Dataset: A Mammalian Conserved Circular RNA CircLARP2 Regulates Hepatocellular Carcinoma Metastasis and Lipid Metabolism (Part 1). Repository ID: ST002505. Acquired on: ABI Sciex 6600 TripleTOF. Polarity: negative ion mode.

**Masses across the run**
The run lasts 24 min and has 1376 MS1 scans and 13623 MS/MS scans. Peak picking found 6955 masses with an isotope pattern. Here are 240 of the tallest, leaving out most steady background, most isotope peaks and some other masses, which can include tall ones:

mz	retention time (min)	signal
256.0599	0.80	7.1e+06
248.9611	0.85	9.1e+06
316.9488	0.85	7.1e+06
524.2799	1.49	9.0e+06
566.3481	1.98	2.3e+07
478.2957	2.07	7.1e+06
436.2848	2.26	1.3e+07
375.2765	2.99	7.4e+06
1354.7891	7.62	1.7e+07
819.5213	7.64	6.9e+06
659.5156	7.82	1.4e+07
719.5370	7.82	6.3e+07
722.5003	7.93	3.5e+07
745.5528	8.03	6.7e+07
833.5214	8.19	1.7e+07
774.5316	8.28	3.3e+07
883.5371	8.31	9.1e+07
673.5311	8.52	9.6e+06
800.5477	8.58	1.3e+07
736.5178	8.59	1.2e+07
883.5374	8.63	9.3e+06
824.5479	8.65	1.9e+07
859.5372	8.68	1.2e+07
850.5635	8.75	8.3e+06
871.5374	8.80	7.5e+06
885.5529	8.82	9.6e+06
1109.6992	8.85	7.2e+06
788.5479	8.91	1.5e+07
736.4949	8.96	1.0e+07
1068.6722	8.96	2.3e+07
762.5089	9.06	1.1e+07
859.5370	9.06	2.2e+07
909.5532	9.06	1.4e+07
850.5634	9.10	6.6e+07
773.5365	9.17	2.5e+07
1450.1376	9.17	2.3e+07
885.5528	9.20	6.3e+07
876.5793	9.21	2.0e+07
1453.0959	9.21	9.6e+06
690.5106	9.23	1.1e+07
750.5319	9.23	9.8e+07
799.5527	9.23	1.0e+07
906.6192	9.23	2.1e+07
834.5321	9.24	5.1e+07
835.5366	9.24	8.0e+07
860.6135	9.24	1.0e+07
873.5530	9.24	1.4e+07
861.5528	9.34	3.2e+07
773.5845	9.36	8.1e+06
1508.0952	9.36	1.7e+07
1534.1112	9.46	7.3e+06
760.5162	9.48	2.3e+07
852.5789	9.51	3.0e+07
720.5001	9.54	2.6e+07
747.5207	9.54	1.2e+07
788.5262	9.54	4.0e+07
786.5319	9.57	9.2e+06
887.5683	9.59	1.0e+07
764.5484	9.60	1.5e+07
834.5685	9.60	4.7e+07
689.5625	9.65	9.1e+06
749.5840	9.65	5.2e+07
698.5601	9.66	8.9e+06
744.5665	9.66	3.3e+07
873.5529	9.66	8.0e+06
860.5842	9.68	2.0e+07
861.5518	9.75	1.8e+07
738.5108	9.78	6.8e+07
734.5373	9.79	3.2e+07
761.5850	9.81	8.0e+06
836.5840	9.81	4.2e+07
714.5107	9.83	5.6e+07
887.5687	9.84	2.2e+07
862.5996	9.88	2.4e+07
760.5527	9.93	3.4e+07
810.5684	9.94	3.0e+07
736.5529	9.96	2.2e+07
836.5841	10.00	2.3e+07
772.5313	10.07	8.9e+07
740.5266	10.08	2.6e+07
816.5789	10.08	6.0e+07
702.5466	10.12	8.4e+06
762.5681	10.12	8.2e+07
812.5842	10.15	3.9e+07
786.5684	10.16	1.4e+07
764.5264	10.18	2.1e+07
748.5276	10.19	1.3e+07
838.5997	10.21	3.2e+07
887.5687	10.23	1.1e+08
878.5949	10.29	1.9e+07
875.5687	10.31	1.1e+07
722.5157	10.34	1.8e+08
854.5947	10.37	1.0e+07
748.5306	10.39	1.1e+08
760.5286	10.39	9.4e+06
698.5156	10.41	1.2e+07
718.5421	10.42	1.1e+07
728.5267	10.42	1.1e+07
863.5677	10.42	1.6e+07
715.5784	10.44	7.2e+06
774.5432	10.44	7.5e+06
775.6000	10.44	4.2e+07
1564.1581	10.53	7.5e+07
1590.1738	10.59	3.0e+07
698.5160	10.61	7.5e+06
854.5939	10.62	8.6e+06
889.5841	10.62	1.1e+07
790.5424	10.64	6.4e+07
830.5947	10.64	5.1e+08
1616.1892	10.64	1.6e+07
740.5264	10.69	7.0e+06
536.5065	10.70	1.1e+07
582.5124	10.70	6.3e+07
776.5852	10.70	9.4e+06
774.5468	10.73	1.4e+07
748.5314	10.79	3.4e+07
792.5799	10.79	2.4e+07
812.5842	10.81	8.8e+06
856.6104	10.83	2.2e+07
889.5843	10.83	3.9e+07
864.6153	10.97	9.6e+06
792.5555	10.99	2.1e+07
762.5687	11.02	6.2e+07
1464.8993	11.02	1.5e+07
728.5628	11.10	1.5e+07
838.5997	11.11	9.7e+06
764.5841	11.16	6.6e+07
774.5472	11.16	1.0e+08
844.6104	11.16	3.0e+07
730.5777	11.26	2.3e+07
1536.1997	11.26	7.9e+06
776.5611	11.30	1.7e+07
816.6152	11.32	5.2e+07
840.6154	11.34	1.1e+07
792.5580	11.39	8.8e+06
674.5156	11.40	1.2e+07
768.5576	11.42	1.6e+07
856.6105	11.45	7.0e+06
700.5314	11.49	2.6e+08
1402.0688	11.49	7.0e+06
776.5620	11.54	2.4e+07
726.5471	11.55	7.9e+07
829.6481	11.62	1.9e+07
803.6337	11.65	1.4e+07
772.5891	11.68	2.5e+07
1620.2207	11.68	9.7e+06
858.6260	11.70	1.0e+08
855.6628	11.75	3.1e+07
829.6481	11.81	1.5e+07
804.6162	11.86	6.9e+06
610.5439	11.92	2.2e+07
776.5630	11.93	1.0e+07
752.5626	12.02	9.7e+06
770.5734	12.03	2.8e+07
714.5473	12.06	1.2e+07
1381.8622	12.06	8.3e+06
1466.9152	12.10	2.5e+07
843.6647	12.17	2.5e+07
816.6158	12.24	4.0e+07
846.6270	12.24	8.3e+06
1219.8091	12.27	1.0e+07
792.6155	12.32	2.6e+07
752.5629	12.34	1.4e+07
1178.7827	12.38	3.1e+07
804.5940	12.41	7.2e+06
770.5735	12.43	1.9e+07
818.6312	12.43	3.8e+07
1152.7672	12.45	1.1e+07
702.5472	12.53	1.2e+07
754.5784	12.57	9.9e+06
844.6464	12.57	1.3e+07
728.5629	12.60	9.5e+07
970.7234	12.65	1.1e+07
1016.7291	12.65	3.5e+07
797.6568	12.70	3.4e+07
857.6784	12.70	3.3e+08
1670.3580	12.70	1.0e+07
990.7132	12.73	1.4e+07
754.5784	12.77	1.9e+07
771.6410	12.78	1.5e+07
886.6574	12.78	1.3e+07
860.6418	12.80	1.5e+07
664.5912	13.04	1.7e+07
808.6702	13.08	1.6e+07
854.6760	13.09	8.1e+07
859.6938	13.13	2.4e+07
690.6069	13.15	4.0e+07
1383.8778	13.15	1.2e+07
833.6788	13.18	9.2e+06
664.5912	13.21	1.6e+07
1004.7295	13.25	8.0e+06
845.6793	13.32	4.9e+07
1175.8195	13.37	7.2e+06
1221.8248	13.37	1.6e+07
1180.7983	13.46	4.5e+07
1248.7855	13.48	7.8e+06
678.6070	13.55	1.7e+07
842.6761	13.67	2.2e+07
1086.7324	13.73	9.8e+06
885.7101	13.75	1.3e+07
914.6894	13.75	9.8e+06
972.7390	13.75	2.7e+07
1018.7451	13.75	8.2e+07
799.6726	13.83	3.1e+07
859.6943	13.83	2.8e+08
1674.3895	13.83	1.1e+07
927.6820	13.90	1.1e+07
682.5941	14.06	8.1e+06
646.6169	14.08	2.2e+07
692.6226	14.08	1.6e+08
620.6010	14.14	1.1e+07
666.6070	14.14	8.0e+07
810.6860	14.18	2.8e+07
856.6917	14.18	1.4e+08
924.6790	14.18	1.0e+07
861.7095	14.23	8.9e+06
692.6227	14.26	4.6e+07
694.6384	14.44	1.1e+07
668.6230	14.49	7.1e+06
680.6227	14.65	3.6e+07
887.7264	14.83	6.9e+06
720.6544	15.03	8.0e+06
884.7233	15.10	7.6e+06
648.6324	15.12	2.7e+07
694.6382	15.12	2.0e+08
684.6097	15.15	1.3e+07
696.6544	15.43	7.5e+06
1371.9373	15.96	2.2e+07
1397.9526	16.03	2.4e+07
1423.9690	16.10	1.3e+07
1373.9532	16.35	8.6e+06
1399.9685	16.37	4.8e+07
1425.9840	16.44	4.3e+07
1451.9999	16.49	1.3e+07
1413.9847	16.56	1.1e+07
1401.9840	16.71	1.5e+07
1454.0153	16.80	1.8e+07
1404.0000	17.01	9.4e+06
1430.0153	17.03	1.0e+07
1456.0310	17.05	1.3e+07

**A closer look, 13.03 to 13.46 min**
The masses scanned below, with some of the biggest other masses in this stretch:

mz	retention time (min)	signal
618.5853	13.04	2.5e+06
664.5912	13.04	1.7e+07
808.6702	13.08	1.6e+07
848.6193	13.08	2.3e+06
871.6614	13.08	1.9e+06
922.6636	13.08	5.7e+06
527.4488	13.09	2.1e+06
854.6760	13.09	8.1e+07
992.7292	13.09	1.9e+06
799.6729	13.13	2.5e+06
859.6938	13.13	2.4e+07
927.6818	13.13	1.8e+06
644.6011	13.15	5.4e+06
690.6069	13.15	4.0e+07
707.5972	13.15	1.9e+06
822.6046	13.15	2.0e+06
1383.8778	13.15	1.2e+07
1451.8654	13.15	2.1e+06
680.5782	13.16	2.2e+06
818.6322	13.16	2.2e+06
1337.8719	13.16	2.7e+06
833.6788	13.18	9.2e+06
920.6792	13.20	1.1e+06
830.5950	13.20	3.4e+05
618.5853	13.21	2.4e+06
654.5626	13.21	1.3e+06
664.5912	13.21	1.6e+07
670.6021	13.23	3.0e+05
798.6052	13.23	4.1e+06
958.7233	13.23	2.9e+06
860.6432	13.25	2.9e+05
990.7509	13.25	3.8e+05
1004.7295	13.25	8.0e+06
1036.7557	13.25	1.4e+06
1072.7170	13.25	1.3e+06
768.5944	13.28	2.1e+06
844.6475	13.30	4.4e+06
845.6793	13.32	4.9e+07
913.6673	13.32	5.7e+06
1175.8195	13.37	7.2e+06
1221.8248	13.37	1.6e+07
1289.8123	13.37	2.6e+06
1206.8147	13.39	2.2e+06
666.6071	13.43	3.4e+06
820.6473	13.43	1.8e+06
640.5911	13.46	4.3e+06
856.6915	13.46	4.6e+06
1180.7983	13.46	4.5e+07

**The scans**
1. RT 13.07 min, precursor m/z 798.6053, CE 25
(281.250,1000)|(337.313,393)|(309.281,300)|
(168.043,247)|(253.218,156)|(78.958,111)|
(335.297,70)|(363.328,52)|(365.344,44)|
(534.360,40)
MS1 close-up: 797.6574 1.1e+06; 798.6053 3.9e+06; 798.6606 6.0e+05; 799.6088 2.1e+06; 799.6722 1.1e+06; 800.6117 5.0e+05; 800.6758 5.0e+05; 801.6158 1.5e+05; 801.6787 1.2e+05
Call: Level 3: PE 40:2 | C45H86NO8P | [M-H]-. Sum composition; the individual chains are not resolved.
Peaks: 168.043: C4H11NO4P- | 253.218: C16H29O2- | 281.250: C18H33O2- | 309.281: C20H37O2- | 335.297: C22H39O2- | 337.313: C22H41O2- | 363.328: C24H43O2- | 365.344: C24H45O2- | 534.360: C27H53NO7P-

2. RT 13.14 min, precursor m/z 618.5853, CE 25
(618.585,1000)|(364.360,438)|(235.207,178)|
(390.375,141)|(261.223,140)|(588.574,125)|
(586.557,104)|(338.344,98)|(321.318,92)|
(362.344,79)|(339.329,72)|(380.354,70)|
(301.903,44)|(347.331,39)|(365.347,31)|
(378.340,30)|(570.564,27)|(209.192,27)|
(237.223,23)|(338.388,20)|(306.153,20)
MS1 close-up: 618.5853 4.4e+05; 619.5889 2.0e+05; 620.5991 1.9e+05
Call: The ion is C40H76NO3-. (p = 1.00).
Peaks: 209.192: C14H25O- | 235.207: C16H27O- | 237.223: C16H29O- | 261.223: C18H29O- | 321.318: C22H41O- | 338.344: C22H44NO- | 362.344: C24H44NO- | 364.360: C24H46NO- | 380.354: C24H46NO2- | 390.375: C26H48NO- | 570.564: C39H72NO- (CH4O2 lost) | 588.574: C39H74NO2- (CH2O lost) | 618.585: precursor

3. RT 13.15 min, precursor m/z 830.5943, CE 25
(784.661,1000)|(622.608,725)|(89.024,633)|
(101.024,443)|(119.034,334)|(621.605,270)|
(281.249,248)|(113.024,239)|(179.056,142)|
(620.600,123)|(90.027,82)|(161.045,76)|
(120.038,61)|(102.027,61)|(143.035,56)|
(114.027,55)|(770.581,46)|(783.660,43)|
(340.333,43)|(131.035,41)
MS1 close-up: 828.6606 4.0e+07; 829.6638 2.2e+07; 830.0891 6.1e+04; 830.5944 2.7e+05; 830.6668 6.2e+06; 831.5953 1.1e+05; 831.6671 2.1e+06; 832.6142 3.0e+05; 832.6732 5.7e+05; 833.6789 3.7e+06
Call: The ion is C45H85NO10P-. This scan alone may not settle the call. The spectrum may be mixed.

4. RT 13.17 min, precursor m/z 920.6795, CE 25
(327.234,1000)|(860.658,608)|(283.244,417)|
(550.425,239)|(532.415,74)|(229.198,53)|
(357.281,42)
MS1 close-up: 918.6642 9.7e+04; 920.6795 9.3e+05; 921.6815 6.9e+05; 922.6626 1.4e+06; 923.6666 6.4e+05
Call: Probably PC O-44:6, C52H94NO7P, as [M+HCOO]-. (p = 0.81).
Peaks: 283.244: C21H31- | 327.234: C22H31O2- | 357.281: C24H37O2- | 532.415: C29H59NO5P- | 550.425: C29H61NO6P- | 860.658: C51H91NO7P- (C2H4O2 lost)

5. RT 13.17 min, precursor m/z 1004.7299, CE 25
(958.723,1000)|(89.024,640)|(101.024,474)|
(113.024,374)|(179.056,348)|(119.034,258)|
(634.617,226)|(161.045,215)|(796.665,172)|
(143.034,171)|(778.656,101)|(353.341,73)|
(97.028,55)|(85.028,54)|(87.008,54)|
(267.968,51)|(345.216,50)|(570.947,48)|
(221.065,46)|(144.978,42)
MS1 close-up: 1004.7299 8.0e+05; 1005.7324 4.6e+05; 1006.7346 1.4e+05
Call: The ion is C54H102NO15-. (p = 0.98). Class: Sphingolipids.
Peaks: 113.024: C5H5O3- | 119.034: C4H7O4- | 144.978: C4HO6- | 161.045: C6H9O5- | 179.056: C6H11O6- | 634.617: C41H80NO3- | 958.723: C53H100NO13- (CH2O2 lost)

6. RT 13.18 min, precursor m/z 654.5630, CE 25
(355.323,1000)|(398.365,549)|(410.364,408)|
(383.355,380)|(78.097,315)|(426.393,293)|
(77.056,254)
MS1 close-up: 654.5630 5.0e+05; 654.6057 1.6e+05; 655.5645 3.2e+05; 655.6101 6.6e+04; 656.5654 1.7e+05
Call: Comes out with scan 2, and together they fit one molecule, C40H77NO3, as [M-H]- there and [M+Cl]- here. A weak lead: Cer 40:2;O2, C40H77NO3, [M+Cl]-. Another ion of the same compound would help confirm this. (p = 0.55).
Peaks: 355.323: C22H43O3- | 383.355: C24H47O3- | 398.365: C24H48NO3-

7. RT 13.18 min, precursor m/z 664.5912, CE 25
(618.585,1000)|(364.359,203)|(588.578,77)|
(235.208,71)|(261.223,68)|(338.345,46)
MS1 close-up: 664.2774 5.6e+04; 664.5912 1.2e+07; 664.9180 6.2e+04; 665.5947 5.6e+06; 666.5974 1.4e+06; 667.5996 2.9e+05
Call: Elutes with scan 6, and the two masses fit one molecule, C40H77NO3, as [M+Cl]- there and [M+HCOO]- here. So this ion is probably C41H78NO5-.
Peaks: 235.208: C16H27O- | 261.223: C18H29O- | 338.345: C22H44NO- | 364.359: C24H46NO- | 618.585: C40H76NO3- (CH2O2 lost)

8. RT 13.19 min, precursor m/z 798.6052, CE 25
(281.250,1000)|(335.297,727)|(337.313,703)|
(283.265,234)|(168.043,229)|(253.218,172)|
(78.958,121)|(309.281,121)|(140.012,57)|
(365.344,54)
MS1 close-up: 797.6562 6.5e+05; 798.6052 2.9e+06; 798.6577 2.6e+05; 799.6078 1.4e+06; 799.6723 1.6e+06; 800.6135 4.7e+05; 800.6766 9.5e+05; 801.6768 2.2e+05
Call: Fragments are those of a phosphatidylethanolamine. Mass fits PE 40:2, C45H86NO8P, as [M-H]-. Sum composition; the individual chains are not resolved.
Peaks: 140.012: C2H7NO4P- | 168.043: C4H11NO4P- | 253.218: C16H29O2- | 281.250: C18H33O2- | 283.265: C18H35O2- | 309.281: C20H37O2- | 335.297: C22H39O2- | 337.313: C22H41O2- | 365.344: C24H45O2-

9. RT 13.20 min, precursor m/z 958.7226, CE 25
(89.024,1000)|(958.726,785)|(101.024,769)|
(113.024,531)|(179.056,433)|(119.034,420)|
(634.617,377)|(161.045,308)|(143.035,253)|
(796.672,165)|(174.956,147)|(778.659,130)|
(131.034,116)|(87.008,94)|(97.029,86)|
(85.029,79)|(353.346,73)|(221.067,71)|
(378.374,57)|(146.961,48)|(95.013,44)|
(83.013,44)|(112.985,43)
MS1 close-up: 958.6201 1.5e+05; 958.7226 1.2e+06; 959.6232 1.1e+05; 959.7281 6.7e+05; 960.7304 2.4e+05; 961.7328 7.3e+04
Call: Elutes with scan 5, and together they fit one molecule, C53H101NO13, as [M+HCOO]- there and [M-H]- here. The ion is then C53H100NO13-.

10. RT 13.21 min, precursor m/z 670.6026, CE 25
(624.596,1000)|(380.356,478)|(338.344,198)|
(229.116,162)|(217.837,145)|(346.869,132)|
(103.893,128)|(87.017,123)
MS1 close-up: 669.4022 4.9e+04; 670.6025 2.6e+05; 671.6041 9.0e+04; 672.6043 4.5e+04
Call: The ion is C40H80NO6-. (p = 1.00). Class: Sphingolipids.
Peaks: 338.344: C22H44NO- | 380.356: C24H46NO2- | 624.596: C39H78NO4- (CH2O2 lost)

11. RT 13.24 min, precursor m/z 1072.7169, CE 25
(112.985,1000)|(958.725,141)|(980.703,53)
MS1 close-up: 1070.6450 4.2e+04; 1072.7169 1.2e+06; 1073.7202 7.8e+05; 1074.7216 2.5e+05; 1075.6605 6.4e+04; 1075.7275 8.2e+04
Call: Comes out with scan 5, and together they fit one molecule, C53H101NO13, as [M+HCOO]- there and [M+HCOO+HCOONa]- here. So this ion is probably C55H103NNaO17-.

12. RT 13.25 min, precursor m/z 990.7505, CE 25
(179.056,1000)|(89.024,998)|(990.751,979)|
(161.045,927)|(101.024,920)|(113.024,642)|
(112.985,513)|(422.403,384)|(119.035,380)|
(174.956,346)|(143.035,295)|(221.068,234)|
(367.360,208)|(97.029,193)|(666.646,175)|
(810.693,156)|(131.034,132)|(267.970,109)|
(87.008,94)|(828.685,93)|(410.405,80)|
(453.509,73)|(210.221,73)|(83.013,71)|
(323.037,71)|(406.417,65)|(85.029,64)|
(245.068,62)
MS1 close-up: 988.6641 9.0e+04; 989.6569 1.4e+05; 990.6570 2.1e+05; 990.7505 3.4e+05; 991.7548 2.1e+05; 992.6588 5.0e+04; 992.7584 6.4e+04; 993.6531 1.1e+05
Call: Ion formula probably C54H104NO14-. Another ion of the same compound would help confirm this.

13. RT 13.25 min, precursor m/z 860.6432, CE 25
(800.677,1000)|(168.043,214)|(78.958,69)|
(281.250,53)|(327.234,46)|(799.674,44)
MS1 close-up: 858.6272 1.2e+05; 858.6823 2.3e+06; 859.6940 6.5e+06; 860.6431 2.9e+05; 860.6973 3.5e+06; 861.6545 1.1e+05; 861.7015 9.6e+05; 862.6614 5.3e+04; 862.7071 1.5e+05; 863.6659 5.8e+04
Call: Ion formula probably C47H91NO10P-. Some main peaks are unassigned, so the spectrum may be mixed. The spectrum may be mixed.

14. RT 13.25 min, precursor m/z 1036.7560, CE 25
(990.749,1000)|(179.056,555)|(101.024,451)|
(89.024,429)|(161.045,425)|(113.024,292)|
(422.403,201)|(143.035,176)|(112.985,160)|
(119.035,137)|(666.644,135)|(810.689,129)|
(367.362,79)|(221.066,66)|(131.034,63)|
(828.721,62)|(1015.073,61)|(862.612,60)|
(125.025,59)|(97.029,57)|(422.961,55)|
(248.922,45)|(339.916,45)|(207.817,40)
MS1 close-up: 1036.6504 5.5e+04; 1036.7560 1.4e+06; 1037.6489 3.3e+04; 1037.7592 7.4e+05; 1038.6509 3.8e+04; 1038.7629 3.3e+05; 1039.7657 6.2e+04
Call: Ion formula probably C55H106NO16-. (p = 0.71).
Peaks: 97.029: C5H5O2- | 113.024: C5H5O3- | 119.035: C4H7O4- | 125.025: C6H5O3- | 143.035: C6H7O4- | 161.045: C6H9O5- | 179.056: C6H11O6- | 666.644: C42H84NO4- | 862.612: C42H88NO16- (C13H18 lost) | 990.749: C54H104NO14- (CH2O2 lost)

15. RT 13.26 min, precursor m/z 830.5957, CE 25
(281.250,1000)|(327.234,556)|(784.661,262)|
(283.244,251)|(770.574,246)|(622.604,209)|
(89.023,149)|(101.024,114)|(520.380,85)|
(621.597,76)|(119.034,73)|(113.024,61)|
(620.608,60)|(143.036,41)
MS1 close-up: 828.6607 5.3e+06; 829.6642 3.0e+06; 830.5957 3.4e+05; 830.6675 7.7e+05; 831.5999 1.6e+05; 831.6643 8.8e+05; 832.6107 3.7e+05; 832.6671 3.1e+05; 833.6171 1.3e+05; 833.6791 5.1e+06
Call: Ion C45H85NO10P-, likely [M+HCOO]- of C44H84NO8P; structure open. (p = 0.89) Class: Glycerophospholipids. This scan alone may not settle the call. The spectrum may be mixed.
Peaks: 143.036: C6H7O4- | 281.250: C18H33O2- | 283.244: C21H31- | 327.234: C22H31O2- | 770.574: C43H81NO8P- (C2H4O2 lost)

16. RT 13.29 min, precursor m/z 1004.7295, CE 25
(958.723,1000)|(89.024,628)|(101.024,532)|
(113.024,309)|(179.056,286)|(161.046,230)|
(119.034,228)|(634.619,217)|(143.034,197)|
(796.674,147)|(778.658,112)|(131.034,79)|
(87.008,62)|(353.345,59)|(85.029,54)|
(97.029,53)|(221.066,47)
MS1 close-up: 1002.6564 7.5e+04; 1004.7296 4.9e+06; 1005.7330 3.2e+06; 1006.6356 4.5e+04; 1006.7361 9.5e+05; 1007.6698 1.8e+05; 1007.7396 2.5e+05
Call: The ion is C54H102NO15-.

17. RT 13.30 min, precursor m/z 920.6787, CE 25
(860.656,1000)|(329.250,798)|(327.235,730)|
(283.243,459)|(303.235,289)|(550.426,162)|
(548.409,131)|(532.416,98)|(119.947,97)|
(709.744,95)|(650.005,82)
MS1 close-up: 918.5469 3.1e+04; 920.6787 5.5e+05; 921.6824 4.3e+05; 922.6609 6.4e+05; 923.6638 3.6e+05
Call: Probably PC O-44:6, C52H94NO7P, as [M+HCOO]-. (p = 0.79).
Peaks: 327.235: C22H31O2- | 329.250: C22H33O2- | 532.416: C29H59NO5P- | 548.409: C29H59NO6P- | 550.426: C29H61NO6P- | 860.656: C51H91NO7P- (C2H4O2 lost)

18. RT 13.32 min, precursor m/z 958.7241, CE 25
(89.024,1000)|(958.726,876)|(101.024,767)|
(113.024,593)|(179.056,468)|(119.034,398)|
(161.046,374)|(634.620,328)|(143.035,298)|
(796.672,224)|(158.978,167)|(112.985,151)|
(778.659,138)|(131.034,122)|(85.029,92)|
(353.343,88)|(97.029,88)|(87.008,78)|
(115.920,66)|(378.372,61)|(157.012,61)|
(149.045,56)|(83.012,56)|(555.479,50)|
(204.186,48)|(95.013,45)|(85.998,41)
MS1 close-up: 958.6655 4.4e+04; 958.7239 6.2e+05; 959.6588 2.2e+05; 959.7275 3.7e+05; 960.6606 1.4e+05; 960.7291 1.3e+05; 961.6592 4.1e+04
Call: Elutes with scan 5, and together they fit one molecule, C53H101NO13, as [M+HCOO]- there and [M-H]- here. That would make the ion C53H100NO13-.

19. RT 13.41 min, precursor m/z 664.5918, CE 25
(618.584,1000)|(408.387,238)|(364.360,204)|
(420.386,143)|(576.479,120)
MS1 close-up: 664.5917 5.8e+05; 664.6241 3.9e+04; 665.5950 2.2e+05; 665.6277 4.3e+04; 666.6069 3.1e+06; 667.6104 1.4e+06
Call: This mass peaks at the same time as that of scan 6, and the two masses fit one molecule, C40H77NO3, as [M+Cl]- there and [M+HCOO]- here. That would make the ion C41H78NO5-.
Peaks: 364.360: C24H46NO- | 408.387: C26H50NO2- | 420.386: C27H50NO2- | 618.584: C40H76NO3- (CH2O2 lost)

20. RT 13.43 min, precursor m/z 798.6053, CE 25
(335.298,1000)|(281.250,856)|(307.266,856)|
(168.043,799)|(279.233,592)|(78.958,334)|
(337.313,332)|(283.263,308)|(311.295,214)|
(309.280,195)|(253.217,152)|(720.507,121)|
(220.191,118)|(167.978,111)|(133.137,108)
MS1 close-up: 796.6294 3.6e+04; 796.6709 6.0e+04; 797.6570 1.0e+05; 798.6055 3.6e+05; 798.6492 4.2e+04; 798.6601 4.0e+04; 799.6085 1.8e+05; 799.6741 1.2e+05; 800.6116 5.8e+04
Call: Ion C45H85NO8P-, likely [M-H]- of C45H86NO8P; structure open. (p = 0.96). Class: Glycerophospholipids.
Peaks: 168.043: C4H11NO4P- | 253.217: C16H29O2- | 281.250: C18H33O2- | 307.266: C20H35O2- | 335.298: C22H39O2- | 337.313: C22H41O2-

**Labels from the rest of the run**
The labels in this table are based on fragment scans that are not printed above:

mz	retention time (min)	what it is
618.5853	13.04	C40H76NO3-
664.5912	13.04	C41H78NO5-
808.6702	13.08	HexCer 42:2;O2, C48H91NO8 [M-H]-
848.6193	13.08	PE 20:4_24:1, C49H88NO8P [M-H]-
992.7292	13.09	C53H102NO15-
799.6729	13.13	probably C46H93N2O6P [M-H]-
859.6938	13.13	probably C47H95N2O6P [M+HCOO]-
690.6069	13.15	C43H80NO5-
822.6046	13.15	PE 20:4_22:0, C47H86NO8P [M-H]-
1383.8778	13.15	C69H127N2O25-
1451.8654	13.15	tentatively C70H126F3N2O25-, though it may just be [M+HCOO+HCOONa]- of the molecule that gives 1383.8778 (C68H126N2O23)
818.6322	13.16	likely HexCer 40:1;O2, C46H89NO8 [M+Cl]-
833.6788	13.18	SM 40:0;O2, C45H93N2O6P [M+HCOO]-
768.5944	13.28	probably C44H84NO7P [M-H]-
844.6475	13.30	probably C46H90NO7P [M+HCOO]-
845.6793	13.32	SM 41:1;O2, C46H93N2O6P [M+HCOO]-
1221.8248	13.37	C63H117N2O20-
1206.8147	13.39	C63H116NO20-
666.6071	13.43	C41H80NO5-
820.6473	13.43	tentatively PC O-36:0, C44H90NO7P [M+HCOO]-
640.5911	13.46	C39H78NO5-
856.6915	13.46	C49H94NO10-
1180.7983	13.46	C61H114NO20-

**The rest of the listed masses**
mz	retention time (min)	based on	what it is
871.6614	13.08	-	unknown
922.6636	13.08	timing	probably [M+CF3COO]- of the molecule that gives 808.6702 (HexCer 42:2;O2)
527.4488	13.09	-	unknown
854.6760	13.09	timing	probably [M+HCOO]- of the molecule that gives 808.6702 (HexCer 42:2;O2)
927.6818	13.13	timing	probably [M+HCOO+HCOONa]- of the molecule that gives 859.6938 (C47H95N2O6P)
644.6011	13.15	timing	probably [M-H]- of the molecule that gives 690.6069 (C42H79NO3)
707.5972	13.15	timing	probably [M+NO3]- of the molecule that gives 690.6069 (C42H79NO3)
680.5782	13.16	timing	probably [M+Cl]- of the molecule that gives 690.6069 (C42H79NO3)
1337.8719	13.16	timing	probably [M-H]- of the molecule that gives 1383.8778 (C68H126N2O23)
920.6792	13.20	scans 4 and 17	likely PC O-44:6, C52H94NO7P [M+HCOO]-
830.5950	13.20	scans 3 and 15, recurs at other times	probably C44H84NO8P [M+HCOO]- (the spectrum may be mixed) (perhaps background, or a peak's tail)
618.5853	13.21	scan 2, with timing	probably [M-H]- of the molecule that gives 654.5626 (tentatively Cer 40:2;O2)
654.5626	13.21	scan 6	tentatively Cer 40:2;O2, C40H77NO3 [M+Cl]-
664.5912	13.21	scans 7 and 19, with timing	probably [M+HCOO]- of the molecule that gives 654.5626 (tentatively Cer 40:2;O2)
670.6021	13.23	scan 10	C40H80NO6-
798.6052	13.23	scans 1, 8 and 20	PE 40:2, C45H86NO8P [M-H]-
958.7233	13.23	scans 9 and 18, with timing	probably [M-H]- of the molecule that gives 1004.7295 (C53H101NO13)
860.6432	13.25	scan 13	tentatively C47H91NO10P- (the spectrum may be mixed)
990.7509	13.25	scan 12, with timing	C54H104NO14-, probably an in-source fragment of the molecule that gives 1036.7557 (tentatively C55H106NO16-)
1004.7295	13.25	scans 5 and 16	C54H102NO15-, which with 958.7233 and 1072.7170 fits [M+HCOO]- of C53H101NO13
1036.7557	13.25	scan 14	tentatively C55H106NO16-
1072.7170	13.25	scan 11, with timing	probably [M+HCOO+HCOONa]- of the molecule that gives 1004.7295 (C53H101NO13)
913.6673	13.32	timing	probably [M+HCOO+HCOONa]- of the molecule that gives 845.6793 (SM 41:1;O2)
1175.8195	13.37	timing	probably [M-H]- of the molecule that gives 1221.8248 (C62H116N2O18)
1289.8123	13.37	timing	probably [M+HCOO+HCOONa]- of the molecule that gives 1221.8248 (C62H116N2O18)

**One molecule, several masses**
- At 13.08 min, 3 masses probably come from one molecule, HexCer 42:2;O2 (C48H91NO8): 808.6702 [M-H]-, 854.6760 [M+HCOO]- and 922.6636 [M+CF3COO]-.
- At 13.13 min, 2 masses probably come from one molecule, C47H95N2O6P: 859.6938 [M+HCOO]- and 927.6818 [M+HCOO+HCOONa]-.
- At 13.15 min, 4 masses probably come from one molecule, C42H79NO3: 690.6069 [M+HCOO]-, 644.6011 [M-H]-, 680.5782 [M+Cl]- and 707.5972 [M+NO3]-.
- At 13.15 min, 2 masses probably come from one molecule, C68H126N2O23: 1383.8778 [M+HCOO]- and 1337.8719 [M-H]-.
- At 13.21 min, 3 masses probably come from one molecule, tentatively Cer 40:2;O2 (C40H77NO3): 654.5626 [M+Cl]-, 618.5853 [M-H]- and 664.5912 [M+HCOO]-.
- At 13.25 min, 3 masses probably come from one molecule, C53H101NO13: 1004.7295 [M+HCOO]-, 958.7233 [M-H]- and 1072.7170 [M+HCOO+HCOONa]-.
- At 13.32 min, 2 masses probably come from one molecule, SM 41:1;O2 (C46H93N2O6P): 845.6793 [M+HCOO]- and 913.6673 [M+HCOO+HCOONa]-.
- At 13.37 min, 3 masses probably come from one molecule, C62H116N2O18: 1221.8248 [M+HCOO]-, 1175.8195 [M-H]- and 1289.8123 [M+HCOO+HCOONa]-.